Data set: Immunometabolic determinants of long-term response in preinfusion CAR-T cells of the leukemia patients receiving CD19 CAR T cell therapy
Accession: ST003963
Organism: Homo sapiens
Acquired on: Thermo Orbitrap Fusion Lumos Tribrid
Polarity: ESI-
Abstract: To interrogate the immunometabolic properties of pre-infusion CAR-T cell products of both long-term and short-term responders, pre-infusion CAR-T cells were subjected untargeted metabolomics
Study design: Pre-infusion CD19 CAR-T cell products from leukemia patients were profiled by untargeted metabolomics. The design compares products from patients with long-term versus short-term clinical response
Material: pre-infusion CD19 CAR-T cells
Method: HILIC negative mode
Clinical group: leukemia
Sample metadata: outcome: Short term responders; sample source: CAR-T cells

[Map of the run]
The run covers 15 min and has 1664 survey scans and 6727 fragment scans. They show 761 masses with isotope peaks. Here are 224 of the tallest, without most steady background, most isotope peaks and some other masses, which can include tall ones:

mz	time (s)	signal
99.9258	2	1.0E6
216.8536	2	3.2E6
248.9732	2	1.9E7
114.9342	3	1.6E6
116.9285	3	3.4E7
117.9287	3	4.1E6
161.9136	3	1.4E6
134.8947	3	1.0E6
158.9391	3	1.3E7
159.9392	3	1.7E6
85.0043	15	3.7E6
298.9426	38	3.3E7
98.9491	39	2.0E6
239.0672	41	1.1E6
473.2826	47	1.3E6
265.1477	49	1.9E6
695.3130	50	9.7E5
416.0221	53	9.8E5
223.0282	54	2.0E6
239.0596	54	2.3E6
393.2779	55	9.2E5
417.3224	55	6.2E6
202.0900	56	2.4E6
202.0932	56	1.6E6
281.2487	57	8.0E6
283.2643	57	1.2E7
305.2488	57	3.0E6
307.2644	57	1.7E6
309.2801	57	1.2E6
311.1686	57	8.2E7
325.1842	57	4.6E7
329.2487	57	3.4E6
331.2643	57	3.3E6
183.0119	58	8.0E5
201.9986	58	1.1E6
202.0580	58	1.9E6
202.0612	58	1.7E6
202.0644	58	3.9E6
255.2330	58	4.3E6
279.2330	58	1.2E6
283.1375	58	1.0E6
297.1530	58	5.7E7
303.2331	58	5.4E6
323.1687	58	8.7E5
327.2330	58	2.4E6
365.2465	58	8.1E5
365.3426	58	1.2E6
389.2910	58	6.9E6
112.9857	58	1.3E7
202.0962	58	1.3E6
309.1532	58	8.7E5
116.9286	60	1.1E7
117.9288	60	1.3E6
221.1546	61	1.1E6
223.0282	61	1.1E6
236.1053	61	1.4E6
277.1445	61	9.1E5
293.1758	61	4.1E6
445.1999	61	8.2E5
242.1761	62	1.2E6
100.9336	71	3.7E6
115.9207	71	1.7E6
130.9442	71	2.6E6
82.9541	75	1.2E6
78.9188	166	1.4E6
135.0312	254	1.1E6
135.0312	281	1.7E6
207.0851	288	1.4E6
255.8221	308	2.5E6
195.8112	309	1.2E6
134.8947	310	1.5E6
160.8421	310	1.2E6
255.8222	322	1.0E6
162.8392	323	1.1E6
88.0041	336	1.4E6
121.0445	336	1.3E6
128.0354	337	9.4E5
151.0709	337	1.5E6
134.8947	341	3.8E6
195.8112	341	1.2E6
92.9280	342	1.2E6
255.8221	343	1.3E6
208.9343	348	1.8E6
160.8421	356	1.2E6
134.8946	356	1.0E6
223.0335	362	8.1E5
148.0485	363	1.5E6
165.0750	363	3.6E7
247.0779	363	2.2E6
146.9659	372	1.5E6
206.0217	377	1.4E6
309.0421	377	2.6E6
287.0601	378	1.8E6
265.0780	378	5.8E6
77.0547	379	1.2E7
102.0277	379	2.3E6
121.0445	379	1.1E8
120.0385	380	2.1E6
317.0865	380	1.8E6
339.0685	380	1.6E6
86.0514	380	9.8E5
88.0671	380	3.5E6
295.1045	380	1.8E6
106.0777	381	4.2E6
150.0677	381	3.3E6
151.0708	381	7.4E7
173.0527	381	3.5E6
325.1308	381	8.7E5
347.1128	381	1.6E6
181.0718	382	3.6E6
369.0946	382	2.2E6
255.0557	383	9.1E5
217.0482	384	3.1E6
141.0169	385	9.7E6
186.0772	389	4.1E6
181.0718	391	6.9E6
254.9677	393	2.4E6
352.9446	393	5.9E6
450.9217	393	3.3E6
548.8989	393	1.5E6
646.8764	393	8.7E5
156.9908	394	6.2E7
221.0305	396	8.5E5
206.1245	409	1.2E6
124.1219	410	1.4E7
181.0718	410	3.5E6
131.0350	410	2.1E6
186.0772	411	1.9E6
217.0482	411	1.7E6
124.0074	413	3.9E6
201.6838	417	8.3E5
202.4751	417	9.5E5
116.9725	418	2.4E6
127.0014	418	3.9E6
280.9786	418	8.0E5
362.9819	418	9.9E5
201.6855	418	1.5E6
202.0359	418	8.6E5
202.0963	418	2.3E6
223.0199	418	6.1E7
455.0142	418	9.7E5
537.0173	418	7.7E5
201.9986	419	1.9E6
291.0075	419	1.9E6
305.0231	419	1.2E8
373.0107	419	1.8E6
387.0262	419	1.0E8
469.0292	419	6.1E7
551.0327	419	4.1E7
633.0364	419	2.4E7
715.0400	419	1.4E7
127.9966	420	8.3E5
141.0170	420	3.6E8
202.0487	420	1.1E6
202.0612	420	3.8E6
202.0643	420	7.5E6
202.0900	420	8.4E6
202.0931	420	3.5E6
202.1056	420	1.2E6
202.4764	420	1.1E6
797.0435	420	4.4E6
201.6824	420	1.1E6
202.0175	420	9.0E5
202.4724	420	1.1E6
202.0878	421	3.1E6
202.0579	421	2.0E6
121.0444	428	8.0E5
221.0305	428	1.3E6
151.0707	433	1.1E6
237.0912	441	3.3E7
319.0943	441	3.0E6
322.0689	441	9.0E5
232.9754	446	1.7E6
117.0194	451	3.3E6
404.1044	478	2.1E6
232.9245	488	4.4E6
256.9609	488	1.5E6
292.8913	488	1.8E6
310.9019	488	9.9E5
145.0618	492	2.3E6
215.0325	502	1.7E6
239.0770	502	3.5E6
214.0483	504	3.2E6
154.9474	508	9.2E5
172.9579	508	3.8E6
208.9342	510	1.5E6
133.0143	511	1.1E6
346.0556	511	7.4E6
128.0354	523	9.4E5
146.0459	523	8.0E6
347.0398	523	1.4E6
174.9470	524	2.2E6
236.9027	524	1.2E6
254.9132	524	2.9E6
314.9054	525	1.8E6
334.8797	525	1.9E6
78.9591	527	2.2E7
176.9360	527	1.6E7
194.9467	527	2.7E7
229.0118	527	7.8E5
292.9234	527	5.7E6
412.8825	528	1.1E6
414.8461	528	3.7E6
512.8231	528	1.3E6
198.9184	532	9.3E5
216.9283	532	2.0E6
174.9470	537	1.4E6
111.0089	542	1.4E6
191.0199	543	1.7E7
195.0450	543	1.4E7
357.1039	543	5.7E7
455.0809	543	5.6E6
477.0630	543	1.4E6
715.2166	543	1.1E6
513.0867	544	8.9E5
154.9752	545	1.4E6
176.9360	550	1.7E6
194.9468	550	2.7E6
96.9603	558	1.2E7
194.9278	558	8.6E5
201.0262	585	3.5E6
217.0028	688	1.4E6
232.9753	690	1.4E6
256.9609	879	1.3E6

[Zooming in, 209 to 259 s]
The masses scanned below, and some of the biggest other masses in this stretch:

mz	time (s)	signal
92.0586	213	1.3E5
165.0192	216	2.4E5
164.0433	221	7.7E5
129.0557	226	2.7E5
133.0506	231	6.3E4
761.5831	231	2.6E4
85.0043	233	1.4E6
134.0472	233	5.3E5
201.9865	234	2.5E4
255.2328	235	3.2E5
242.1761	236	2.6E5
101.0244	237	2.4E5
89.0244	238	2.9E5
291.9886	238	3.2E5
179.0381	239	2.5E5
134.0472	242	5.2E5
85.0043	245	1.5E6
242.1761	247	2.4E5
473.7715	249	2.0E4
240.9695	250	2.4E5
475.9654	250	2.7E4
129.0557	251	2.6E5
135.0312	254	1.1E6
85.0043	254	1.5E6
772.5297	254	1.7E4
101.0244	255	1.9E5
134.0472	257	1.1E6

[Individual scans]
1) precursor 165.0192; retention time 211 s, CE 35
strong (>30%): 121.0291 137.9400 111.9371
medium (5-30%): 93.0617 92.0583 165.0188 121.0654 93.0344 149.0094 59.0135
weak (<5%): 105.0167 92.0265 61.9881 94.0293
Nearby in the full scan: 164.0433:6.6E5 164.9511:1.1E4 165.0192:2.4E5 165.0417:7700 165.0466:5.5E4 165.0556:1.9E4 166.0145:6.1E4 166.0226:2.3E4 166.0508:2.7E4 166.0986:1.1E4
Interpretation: Likely formula C8H6O4 ([M-H]-, ion C8H5O4-). Some main peaks are unassigned, so the spectrum may be mixed.

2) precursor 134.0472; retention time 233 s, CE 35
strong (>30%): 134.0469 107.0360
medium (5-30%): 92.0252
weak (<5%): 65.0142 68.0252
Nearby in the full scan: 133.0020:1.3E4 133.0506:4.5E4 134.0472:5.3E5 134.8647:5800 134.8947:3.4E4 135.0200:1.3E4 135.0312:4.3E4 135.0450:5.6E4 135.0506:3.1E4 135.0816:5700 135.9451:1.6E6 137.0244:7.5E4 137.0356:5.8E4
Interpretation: C5H5N5, seen as [M-H]-; assigned to Adenine, Nc1nc[nH]c2ncnc1-2. Confidence 0.95.
Peak formulas, by exact mass: 65.0142 C3HN2- (C2H3N3 lost); 92.0252 C4H2N3- (CH2N2 lost); 107.0360 C4H3N4- (HCN lost); 134.0469 C5H4N5- (precursor)
Structure candidates for C5H5N5 [M-H]-, most likely first: Adenine, Nc1nc[nH]c2ncnc1-2: 95%; something else: 5%

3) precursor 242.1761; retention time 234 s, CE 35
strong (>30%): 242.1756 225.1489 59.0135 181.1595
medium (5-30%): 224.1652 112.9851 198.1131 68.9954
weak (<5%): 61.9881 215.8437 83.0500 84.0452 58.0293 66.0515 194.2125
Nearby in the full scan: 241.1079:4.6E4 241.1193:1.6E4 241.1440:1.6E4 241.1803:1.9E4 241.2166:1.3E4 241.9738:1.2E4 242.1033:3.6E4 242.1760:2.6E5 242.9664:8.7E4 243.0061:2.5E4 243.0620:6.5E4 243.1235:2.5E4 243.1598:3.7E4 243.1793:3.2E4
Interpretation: Likely formula C13H25NO3 ([M-H]-, ion C13H24NO3-). Confidence 0.74.
Peak formulas, by exact mass: 58.0293 C2H4NO-; 59.0135 C2H3O2-; 83.0500 C5H7O-; 84.0452 C4H6NO-; 181.1595 C12H21O- (CH3NO2 lost); 198.1131 C10H16NO3- (C3H8 lost); 224.1652 C13H22NO2- (H2O lost); 225.1489 C13H21O3- (NH3 lost); 242.1756 C13H24NO3- (precursor)
Structure candidates for C13H25NO3 [M-H]-, most likely first: 13-amino-13-oxotridecanoic acid, NC(=O)CCCCCCCCCCCC(=O)O (in silico): 7%; 2-amino-4-oxotridecanoic acid, CCCCCCCCCC(=O)CC(N)C(=O)O: 4%; something else: 89%

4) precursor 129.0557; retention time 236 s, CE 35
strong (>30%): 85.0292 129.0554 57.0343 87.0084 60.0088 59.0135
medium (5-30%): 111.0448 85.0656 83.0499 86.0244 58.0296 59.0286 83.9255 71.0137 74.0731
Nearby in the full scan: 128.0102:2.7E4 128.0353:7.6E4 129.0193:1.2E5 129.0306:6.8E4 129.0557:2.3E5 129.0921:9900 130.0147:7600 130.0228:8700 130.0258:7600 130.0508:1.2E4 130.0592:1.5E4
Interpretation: The ion is C6H9O3-. Confidence 1.00.
Peak formulas, by exact mass: 57.0343 C3H5O- (C3H4O2 lost); 59.0135 C2H3O2- (C4H6O lost); 71.0137 C3H3O2- (C3H6O lost); 83.0499 C5H7O- (CH2O2 lost); 85.0292 C4H5O2- (C2H4O lost); 85.0656 C5H9O- (CO2 lost); 87.0084 C3H3O3- (C3H6 lost); 111.0448 C6H7O2- (H2O lost); 129.0554 C6H9O3- (precursor)

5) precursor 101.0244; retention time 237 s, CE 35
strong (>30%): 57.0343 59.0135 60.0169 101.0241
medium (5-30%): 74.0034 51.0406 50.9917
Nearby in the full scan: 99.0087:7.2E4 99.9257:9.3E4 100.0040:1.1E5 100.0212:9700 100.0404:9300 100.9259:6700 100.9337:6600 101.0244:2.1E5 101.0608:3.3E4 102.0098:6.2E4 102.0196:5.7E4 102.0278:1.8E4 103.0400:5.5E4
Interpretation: The ion is C4H5O3-. Confidence 1.00.
Peak formulas, by exact mass: 57.0343 C3H5O- (CO2 lost); 59.0135 C2H3O2- (C2H2O lost); 101.0241 C4H5O3- (precursor)

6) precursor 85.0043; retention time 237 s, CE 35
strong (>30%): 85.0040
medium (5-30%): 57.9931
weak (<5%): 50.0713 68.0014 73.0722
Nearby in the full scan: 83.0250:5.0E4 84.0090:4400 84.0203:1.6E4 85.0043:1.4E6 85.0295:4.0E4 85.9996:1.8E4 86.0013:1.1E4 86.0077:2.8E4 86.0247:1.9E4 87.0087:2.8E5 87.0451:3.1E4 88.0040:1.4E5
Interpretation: Likely formula C2H2N2O2 ([M-H]-, ion C2HN2O2-). Confidence 0.93.
Peak formulas, by exact mass: 57.9931 CNO2- (HCN lost); 68.0014 C2N2O-•; 85.0040 C2HN2O2- (precursor)
Structure candidates for C2H2N2O2 [M-H]-, most likely first: 1-cyano-N-hydroxyformamide, N#CC(=O)NO: 27%; something else: 73%

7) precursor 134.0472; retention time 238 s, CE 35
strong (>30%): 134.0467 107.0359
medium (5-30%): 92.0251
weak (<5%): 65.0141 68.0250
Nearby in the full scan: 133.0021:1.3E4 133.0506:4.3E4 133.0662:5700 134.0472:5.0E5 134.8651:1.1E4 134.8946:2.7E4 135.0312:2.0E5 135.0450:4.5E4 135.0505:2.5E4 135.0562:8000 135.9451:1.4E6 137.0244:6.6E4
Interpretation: C5H5N5, seen as [M-H]-; assigned to Adenine, Nc1nc[nH]c2ncnc1-2. Confidence 0.95.
Peak formulas, by exact mass: 65.0141 C3HN2- (C2H3N3 lost); 92.0251 C4H2N3- (CH2N2 lost); 107.0359 C4H3N4- (HCN lost); 134.0467 C5H4N5- (precursor)
Structure candidates for C5H5N5 [M-H]-, most likely first: Adenine, Nc1nc[nH]c2ncnc1-2: 95%; something else: 5%

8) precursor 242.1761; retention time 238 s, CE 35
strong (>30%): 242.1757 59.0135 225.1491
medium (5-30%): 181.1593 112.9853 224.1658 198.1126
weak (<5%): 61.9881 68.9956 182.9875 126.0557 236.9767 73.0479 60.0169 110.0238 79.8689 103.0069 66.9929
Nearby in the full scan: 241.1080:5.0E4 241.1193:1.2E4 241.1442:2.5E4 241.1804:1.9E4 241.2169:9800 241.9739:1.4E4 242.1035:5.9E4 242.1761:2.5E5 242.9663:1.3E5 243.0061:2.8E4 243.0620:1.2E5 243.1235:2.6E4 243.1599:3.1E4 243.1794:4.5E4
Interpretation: The ion is C13H24NO3-. Confidence 0.97.
Peak formulas, by exact mass: 59.0135 C2H3O2-; 110.0238 C5H4NO2-; 126.0557 C6H8NO2-; 181.1593 C12H21O- (CH3NO2 lost); 198.1126 C10H16NO3- (C3H8 lost); 224.1658 C13H22NO2- (H2O lost); 225.1491 C13H21O3- (NH3 lost); 242.1757 C13H24NO3- (precursor)

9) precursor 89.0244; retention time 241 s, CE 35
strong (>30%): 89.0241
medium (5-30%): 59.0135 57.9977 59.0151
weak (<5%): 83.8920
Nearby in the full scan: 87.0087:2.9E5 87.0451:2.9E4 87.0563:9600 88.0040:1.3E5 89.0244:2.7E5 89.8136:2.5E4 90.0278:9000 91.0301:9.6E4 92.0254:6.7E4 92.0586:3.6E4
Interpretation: Likely formula C3H6O3 ([M-H]-, ion C3H5O3-). Confidence 0.96.
Peak formulas, by exact mass: 59.0135 C2H3O2- (CH2O lost); 89.0241 C3H5O3- (precursor)
Structure candidates for C3H6O3 [M-H]-, most likely first: 3-hydroxypropionic acid, O=C(O)CCO: 36%; Methoxyacetic acid, COCC(=O)O: 10%; 3-(hydroxymethyl)oxiran-2-ol, OCC1OC1O: 9%; something else: 45%

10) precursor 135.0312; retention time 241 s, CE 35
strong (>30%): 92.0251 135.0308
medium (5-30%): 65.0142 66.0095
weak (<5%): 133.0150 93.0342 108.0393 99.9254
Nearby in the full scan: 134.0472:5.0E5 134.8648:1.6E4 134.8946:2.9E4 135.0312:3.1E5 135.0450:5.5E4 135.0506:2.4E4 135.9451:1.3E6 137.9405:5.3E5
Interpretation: The ion is C5H3N4O-. Confidence 1.00.
Peak formulas, by exact mass: 65.0142 C3HN2- (C2H2N2O lost); 92.0251 C4H2N3- (HNCO lost); 135.0308 C5H3N4O- (precursor)

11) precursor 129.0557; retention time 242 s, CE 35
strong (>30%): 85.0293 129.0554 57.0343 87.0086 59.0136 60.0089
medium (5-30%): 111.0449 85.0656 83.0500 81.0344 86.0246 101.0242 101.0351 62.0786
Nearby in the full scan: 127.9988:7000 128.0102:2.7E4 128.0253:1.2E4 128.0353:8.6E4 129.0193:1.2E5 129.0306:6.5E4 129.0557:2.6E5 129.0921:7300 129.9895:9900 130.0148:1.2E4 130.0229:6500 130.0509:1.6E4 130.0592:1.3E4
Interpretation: The ion is C6H9O3-. Confidence 1.00.
Peak formulas, by exact mass: 57.0343 C3H5O- (C3H4O2 lost); 59.0136 C2H3O2- (C4H6O lost); 81.0344 C5H5O- (CH4O2 lost); 83.0500 C5H7O- (CH2O2 lost); 85.0293 C4H5O2- (C2H4O lost); 85.0656 C5H9O- (CO2 lost); 87.0086 C3H3O3- (C3H6 lost); 101.0242 C4H5O3- (C2H4 lost); 111.0449 C6H7O2- (H2O lost); 129.0554 C6H9O3- (precursor)

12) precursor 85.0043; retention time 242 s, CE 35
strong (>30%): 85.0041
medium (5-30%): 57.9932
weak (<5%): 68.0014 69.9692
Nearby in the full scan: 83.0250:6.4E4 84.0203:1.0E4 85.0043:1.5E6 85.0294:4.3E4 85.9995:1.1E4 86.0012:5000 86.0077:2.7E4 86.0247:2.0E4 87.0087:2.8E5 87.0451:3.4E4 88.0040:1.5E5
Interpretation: Likely formula C2H2N2O2 ([M-H]-, ion C2HN2O2-). Confidence 0.92.
Peak formulas, by exact mass: 57.9932 CNO2- (HCN lost); 68.0014 C2N2O-•; 85.0041 C2HN2O2- (precursor)
Structure candidates for C2H2N2O2 [M-H]-, most likely first: 1-cyano-N-hydroxyformamide, N#CC(=O)NO: 20%; Furoxan, [O-][n+]1ccno1: 4%; something else: 76%

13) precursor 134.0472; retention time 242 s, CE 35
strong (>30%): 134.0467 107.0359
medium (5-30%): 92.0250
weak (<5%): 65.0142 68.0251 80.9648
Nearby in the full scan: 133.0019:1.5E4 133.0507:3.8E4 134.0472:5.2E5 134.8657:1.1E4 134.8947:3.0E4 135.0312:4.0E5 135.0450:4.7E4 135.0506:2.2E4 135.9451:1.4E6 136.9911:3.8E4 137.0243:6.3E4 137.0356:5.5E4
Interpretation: C5H5N5, seen as [M-H]-. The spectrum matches Adenine, Nc1ncnc2[nH]cnc12 (MSI level 2).
Peak formulas, by exact mass: 65.0142 C3HN2- (C2H3N3 lost); 92.0250 C4H2N3- (CH2N2 lost); 107.0359 C4H3N4- (HCN lost); 134.0467 C5H4N5- (precursor)

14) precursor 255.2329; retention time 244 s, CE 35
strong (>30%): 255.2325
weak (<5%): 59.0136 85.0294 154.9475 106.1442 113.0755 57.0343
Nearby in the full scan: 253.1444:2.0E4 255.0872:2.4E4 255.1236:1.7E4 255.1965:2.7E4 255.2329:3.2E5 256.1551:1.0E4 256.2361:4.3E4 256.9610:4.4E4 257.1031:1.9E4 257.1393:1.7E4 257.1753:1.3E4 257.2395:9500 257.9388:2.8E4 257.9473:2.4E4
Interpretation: The ion is C16H31O2-. Confidence 0.95.
Peak formulas, by exact mass: 57.0343 C3H5O-; 59.0136 C2H3O2-; 85.0294 C4H5O2-; 255.2325 C16H31O2- (precursor)

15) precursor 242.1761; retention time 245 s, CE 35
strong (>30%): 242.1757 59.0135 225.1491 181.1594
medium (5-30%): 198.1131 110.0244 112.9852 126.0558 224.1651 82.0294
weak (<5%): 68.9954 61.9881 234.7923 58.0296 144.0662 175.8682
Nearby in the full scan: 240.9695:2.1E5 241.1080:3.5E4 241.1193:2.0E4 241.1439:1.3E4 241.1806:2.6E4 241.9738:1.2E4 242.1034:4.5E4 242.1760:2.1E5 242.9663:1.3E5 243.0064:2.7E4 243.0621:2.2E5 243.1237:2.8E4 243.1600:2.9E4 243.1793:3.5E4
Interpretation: Likely formula C13H25NO3 ([M-H]-, ion C13H24NO3-). Confidence 0.74.
Peak formulas, by exact mass: 58.0296 C2H4NO-; 59.0135 C2H3O2-; 82.0294 C4H4NO-; 110.0244 C5H4NO2-; 126.0558 C6H8NO2-; 144.0662 C6H10NO3- (C7H14 lost); 181.1594 C12H21O- (CH3NO2 lost); 198.1131 C10H16NO3- (C3H8 lost); 224.1651 C13H22NO2- (H2O lost); 225.1491 C13H21O3- (NH3 lost); 242.1757 C13H24NO3- (precursor)
Structure candidates for C13H25NO3 [M-H]-, most likely first: 13-amino-13-oxotridecanoic acid, NC(=O)CCCCCCCCCCCC(=O)O (in silico): 7%; 2-amino-4-oxotridecanoic acid, CCCCCCCCCC(=O)CC(N)C(=O)O: 4%; something else: 89%

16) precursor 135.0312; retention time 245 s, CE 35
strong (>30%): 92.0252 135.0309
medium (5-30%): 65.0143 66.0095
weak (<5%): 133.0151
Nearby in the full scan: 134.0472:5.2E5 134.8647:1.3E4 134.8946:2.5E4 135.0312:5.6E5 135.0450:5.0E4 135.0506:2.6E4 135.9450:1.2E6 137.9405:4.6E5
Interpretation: The ion is C5H3N4O-. Confidence 1.00. Likely class: Imidazopyrimidines.
Peak formulas, by exact mass: 65.0143 C3HN2- (C2H2N2O lost); 92.0252 C4H2N3- (HNCO lost); 135.0309 C5H3N4O- (precursor)

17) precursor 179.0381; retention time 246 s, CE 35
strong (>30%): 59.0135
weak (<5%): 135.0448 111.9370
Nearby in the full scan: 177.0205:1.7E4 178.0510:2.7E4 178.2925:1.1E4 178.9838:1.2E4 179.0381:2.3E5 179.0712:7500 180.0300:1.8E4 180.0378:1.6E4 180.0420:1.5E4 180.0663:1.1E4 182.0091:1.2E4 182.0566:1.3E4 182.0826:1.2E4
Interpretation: Tentative composition C6H11O4S-. Confidence 0.68.
Peak formulas, by exact mass: 59.0135 C2H3O2-

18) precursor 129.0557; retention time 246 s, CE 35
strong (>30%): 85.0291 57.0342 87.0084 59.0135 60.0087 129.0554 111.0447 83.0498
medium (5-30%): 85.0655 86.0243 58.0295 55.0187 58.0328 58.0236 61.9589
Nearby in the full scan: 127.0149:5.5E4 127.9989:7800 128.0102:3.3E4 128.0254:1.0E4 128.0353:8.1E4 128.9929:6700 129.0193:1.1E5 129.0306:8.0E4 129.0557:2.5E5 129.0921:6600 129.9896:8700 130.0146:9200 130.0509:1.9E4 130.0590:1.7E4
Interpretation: The ion is C6H9O3-. Confidence 1.00.
Peak formulas, by exact mass: 55.0187 C3H3O- (C3H6O2 lost); 57.0342 C3H5O- (C3H4O2 lost); 59.0135 C2H3O2- (C4H6O lost); 83.0498 C5H7O- (CH2O2 lost); 85.0291 C4H5O2- (C2H4O lost); 85.0655 C5H9O- (CO2 lost); 87.0084 C3H3O3- (C3H6 lost); 111.0447 C6H7O2- (H2O lost); 129.0554 C6H9O3- (precursor)

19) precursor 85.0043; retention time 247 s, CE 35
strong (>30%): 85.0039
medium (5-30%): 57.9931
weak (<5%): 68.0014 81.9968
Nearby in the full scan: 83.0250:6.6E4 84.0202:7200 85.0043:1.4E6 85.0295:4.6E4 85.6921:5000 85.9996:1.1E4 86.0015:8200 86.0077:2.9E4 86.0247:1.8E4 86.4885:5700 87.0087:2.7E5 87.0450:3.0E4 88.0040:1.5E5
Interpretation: Likely formula C2H2N2O2 ([M-H]-, ion C2HN2O2-). Confidence 0.92.
Peak formulas, by exact mass: 57.9931 CNO2- (HCN lost); 68.0014 C2N2O-•; 85.0039 C2HN2O2- (precursor)
Structure candidates for C2H2N2O2 [M-H]-, most likely first: 1-cyano-N-hydroxyformamide, N#CC(=O)NO: 17%; Furoxan, [O-][n+]1ccno1: 3%; something else: 80%

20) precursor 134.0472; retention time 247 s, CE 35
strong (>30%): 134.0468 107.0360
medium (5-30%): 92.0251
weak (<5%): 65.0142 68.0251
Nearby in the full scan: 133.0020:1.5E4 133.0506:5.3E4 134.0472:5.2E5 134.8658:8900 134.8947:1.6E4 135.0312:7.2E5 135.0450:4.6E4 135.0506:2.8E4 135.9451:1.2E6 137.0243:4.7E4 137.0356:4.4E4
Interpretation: C5H5N5, seen as [M-H]-; assigned to Adenine, Nc1nc[nH]c2ncnc1-2. Confidence 0.95.
Peak formulas, by exact mass: 65.0142 C3HN2- (C2H3N3 lost); 92.0251 C4H2N3- (CH2N2 lost); 107.0360 C4H3N4- (HCN lost); 134.0468 C5H4N5- (precursor)
Structure candidates for C5H5N5 [M-H]-, most likely first: Adenine, Nc1nc[nH]c2ncnc1-2: 95%; something else: 5%

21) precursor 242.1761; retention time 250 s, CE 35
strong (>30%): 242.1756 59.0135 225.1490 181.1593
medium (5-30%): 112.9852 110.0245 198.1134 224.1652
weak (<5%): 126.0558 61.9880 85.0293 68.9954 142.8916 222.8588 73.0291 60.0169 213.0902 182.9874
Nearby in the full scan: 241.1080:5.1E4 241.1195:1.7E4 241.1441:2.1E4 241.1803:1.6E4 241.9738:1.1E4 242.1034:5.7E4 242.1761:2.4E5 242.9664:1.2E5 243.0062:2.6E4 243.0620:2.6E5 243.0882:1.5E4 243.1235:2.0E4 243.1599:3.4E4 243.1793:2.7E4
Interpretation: Likely formula C13H25NO3 ([M-H]-, ion C13H24NO3-). Confidence 0.74.
Peak formulas, by exact mass: 59.0135 C2H3O2-; 73.0291 C3H5O2-; 85.0293 C4H5O2-; 110.0245 C5H4NO2-; 126.0558 C6H8NO2-; 181.1593 C12H21O- (CH3NO2 lost); 198.1134 C10H16NO3- (C3H8 lost); 224.1652 C13H22NO2- (H2O lost); 225.1490 C13H21O3- (NH3 lost); 242.1756 C13H24NO3- (precursor)
Structure candidates for C13H25NO3 [M-H]-, most likely first: 13-amino-13-oxotridecanoic acid, NC(=O)CCCCCCCCCCCC(=O)O (in silico): 7%; 2-amino-4-oxotridecanoic acid, CCCCCCCCCC(=O)CC(N)C(=O)O: 4%; something else: 89%

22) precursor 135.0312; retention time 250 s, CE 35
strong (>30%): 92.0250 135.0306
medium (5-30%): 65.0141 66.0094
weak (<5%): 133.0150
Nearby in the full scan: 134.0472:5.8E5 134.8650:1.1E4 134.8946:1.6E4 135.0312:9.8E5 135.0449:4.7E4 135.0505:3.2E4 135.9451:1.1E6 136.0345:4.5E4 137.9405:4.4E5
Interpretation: The ion is C5H3N4O-. Confidence 1.00.
Peak formulas, by exact mass: 65.0141 C3HN2- (C2H2N2O lost); 92.0250 C4H2N3- (HNCO lost); 135.0306 C5H3N4O- (precursor)

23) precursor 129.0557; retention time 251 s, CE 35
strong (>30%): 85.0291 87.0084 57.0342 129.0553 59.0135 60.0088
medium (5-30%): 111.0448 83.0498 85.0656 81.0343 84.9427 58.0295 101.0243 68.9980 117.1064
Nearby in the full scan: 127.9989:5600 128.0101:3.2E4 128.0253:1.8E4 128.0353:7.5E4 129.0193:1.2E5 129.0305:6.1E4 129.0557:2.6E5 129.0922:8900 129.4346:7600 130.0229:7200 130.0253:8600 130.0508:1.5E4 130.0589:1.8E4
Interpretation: The ion is C6H9O3-. Confidence 1.00.
Peak formulas, by exact mass: 57.0342 C3H5O- (C3H4O2 lost); 59.0135 C2H3O2- (C4H6O lost); 68.9980 C3HO2- (C3H8O lost); 81.0343 C5H5O- (CH4O2 lost); 83.0498 C5H7O- (CH2O2 lost); 85.0291 C4H5O2- (C2H4O lost); 85.0656 C5H9O- (CO2 lost); 87.0084 C3H3O3- (C3H6 lost); 101.0243 C4H5O3- (C2H4 lost); 111.0448 C6H7O2- (H2O lost); 129.0553 C6H9O3- (precursor)

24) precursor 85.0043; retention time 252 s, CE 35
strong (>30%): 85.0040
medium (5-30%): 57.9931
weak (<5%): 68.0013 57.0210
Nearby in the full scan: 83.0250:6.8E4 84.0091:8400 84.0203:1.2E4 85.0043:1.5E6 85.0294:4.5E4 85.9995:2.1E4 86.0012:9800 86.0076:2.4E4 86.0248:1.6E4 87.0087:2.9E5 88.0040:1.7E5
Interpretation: Likely formula C2H2N2O2 ([M-H]-, ion C2HN2O2-). Confidence 0.90.
Peak formulas, by exact mass: 57.9931 CNO2- (HCN lost); 68.0013 C2N2O-•; 85.0040 C2HN2O2- (precursor)
Structure candidates for C2H2N2O2 [M-H]-, most likely first: 1-cyano-N-hydroxyformamide, N#CC(=O)NO: 26%; Furoxan, [O-][n+]1ccno1: 3%; something else: 71%

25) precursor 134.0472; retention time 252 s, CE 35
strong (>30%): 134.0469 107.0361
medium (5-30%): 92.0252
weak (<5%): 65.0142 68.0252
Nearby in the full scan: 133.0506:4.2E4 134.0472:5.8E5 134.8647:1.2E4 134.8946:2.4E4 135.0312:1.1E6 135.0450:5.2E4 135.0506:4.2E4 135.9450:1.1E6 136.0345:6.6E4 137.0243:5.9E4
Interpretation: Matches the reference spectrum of Adenine. Formula C5H5N5, ion [M-H]-, structure Nc1ncnc2[nH]cnc12.
Peak formulas, by exact mass: 65.0142 C3HN2- (C2H3N3 lost); 92.0252 C4H2N3- (CH2N2 lost); 107.0361 C4H3N4- (HCN lost); 134.0469 C5H4N5- (precursor)

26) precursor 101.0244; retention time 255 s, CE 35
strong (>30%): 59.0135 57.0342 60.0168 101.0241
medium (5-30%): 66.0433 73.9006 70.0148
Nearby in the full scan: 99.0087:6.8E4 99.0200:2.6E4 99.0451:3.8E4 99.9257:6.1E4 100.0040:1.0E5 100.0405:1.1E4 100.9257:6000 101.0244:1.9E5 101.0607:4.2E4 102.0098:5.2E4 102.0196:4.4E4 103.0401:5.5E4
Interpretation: The ion is C4H5O3-. Confidence 1.00.
Peak formulas, by exact mass: 57.0342 C3H5O- (CO2 lost); 59.0135 C2H3O2- (C2H2O lost); 101.0241 C4H5O3- (precursor)

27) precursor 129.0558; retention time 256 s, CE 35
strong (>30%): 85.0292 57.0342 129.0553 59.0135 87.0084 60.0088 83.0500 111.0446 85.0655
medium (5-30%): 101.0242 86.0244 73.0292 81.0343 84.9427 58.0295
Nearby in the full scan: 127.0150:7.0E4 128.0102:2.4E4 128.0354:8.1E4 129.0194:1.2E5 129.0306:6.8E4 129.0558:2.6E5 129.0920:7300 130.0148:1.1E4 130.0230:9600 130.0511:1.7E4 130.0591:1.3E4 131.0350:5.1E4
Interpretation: The ion is C6H9O3-. Confidence 1.00.
Peak formulas, by exact mass: 57.0342 C3H5O- (C3H4O2 lost); 59.0135 C2H3O2- (C4H6O lost); 73.0292 C3H5O2- (C3H4O lost); 81.0343 C5H5O- (CH4O2 lost); 83.0500 C5H7O- (CH2O2 lost); 85.0292 C4H5O2- (C2H4O lost); 85.0655 C5H9O- (CO2 lost); 87.0084 C3H3O3- (C3H6 lost); 101.0242 C4H5O3- (C2H4 lost); 111.0446 C6H7O2- (H2O lost); 129.0553 C6H9O3- (precursor)

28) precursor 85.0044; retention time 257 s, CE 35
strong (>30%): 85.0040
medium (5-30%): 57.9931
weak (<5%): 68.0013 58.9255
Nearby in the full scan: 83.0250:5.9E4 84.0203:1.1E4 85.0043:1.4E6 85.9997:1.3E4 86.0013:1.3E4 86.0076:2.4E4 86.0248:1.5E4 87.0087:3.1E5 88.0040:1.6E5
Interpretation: Likely formula C2H2N2O2 ([M-H]-, ion C2HN2O2-). Confidence 0.91.
Peak formulas, by exact mass: 57.9931 CNO2- (HCN lost); 68.0013 C2N2O-•; 85.0040 C2HN2O2- (precursor)
Structure candidates for C2H2N2O2 [M-H]-, most likely first: 1-cyano-N-hydroxyformamide, N#CC(=O)NO: 26%; something else: 74%

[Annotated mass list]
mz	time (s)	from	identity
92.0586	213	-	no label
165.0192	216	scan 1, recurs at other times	probably C8H6O4 [M-H]- (the spectrum may be mixed) (perhaps background, or a peak's tail)
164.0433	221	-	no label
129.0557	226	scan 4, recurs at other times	C6H9O3- (perhaps background, or a peak's tail)
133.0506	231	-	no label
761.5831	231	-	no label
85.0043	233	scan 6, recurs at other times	probably C2H2N2O2 [M-H]- (perhaps background, or a peak's tail)
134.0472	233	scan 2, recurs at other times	Adenine, C5H5N5 [M-H]- (perhaps background, or a peak's tail)
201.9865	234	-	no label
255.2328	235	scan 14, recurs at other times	C16H31O2- (perhaps background, or a peak's tail)
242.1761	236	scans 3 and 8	probably C13H25NO3 [M-H]-
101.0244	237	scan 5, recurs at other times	C4H5O3- (perhaps background, or a peak's tail)
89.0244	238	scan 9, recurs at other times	probably C3H6O3 [M-H]- (perhaps background, or a peak's tail)
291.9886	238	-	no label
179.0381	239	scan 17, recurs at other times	tentatively C6H11O4S- (perhaps background, or a peak's tail)
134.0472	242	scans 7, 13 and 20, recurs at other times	Adenine, C5H5N5 [M-H]- (perhaps background, or a peak's tail)
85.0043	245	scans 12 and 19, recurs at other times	probably C2H2N2O2 [M-H]- (perhaps background, or a peak's tail)
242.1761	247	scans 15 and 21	probably C13H25NO3 [M-H]-
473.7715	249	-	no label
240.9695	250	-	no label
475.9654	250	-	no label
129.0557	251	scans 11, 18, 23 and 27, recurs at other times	C6H9O3- (perhaps background, or a peak's tail)
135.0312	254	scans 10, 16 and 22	C5H3N4O-
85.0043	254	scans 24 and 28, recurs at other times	probably C2H2N2O2 [M-H]- (perhaps background, or a peak's tail)
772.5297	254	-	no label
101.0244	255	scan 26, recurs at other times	C4H5O3- (perhaps background, or a peak's tail)
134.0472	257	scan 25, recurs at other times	putatively Adenine, C5H5N5 [M-H]- (perhaps background, or a peak's tail)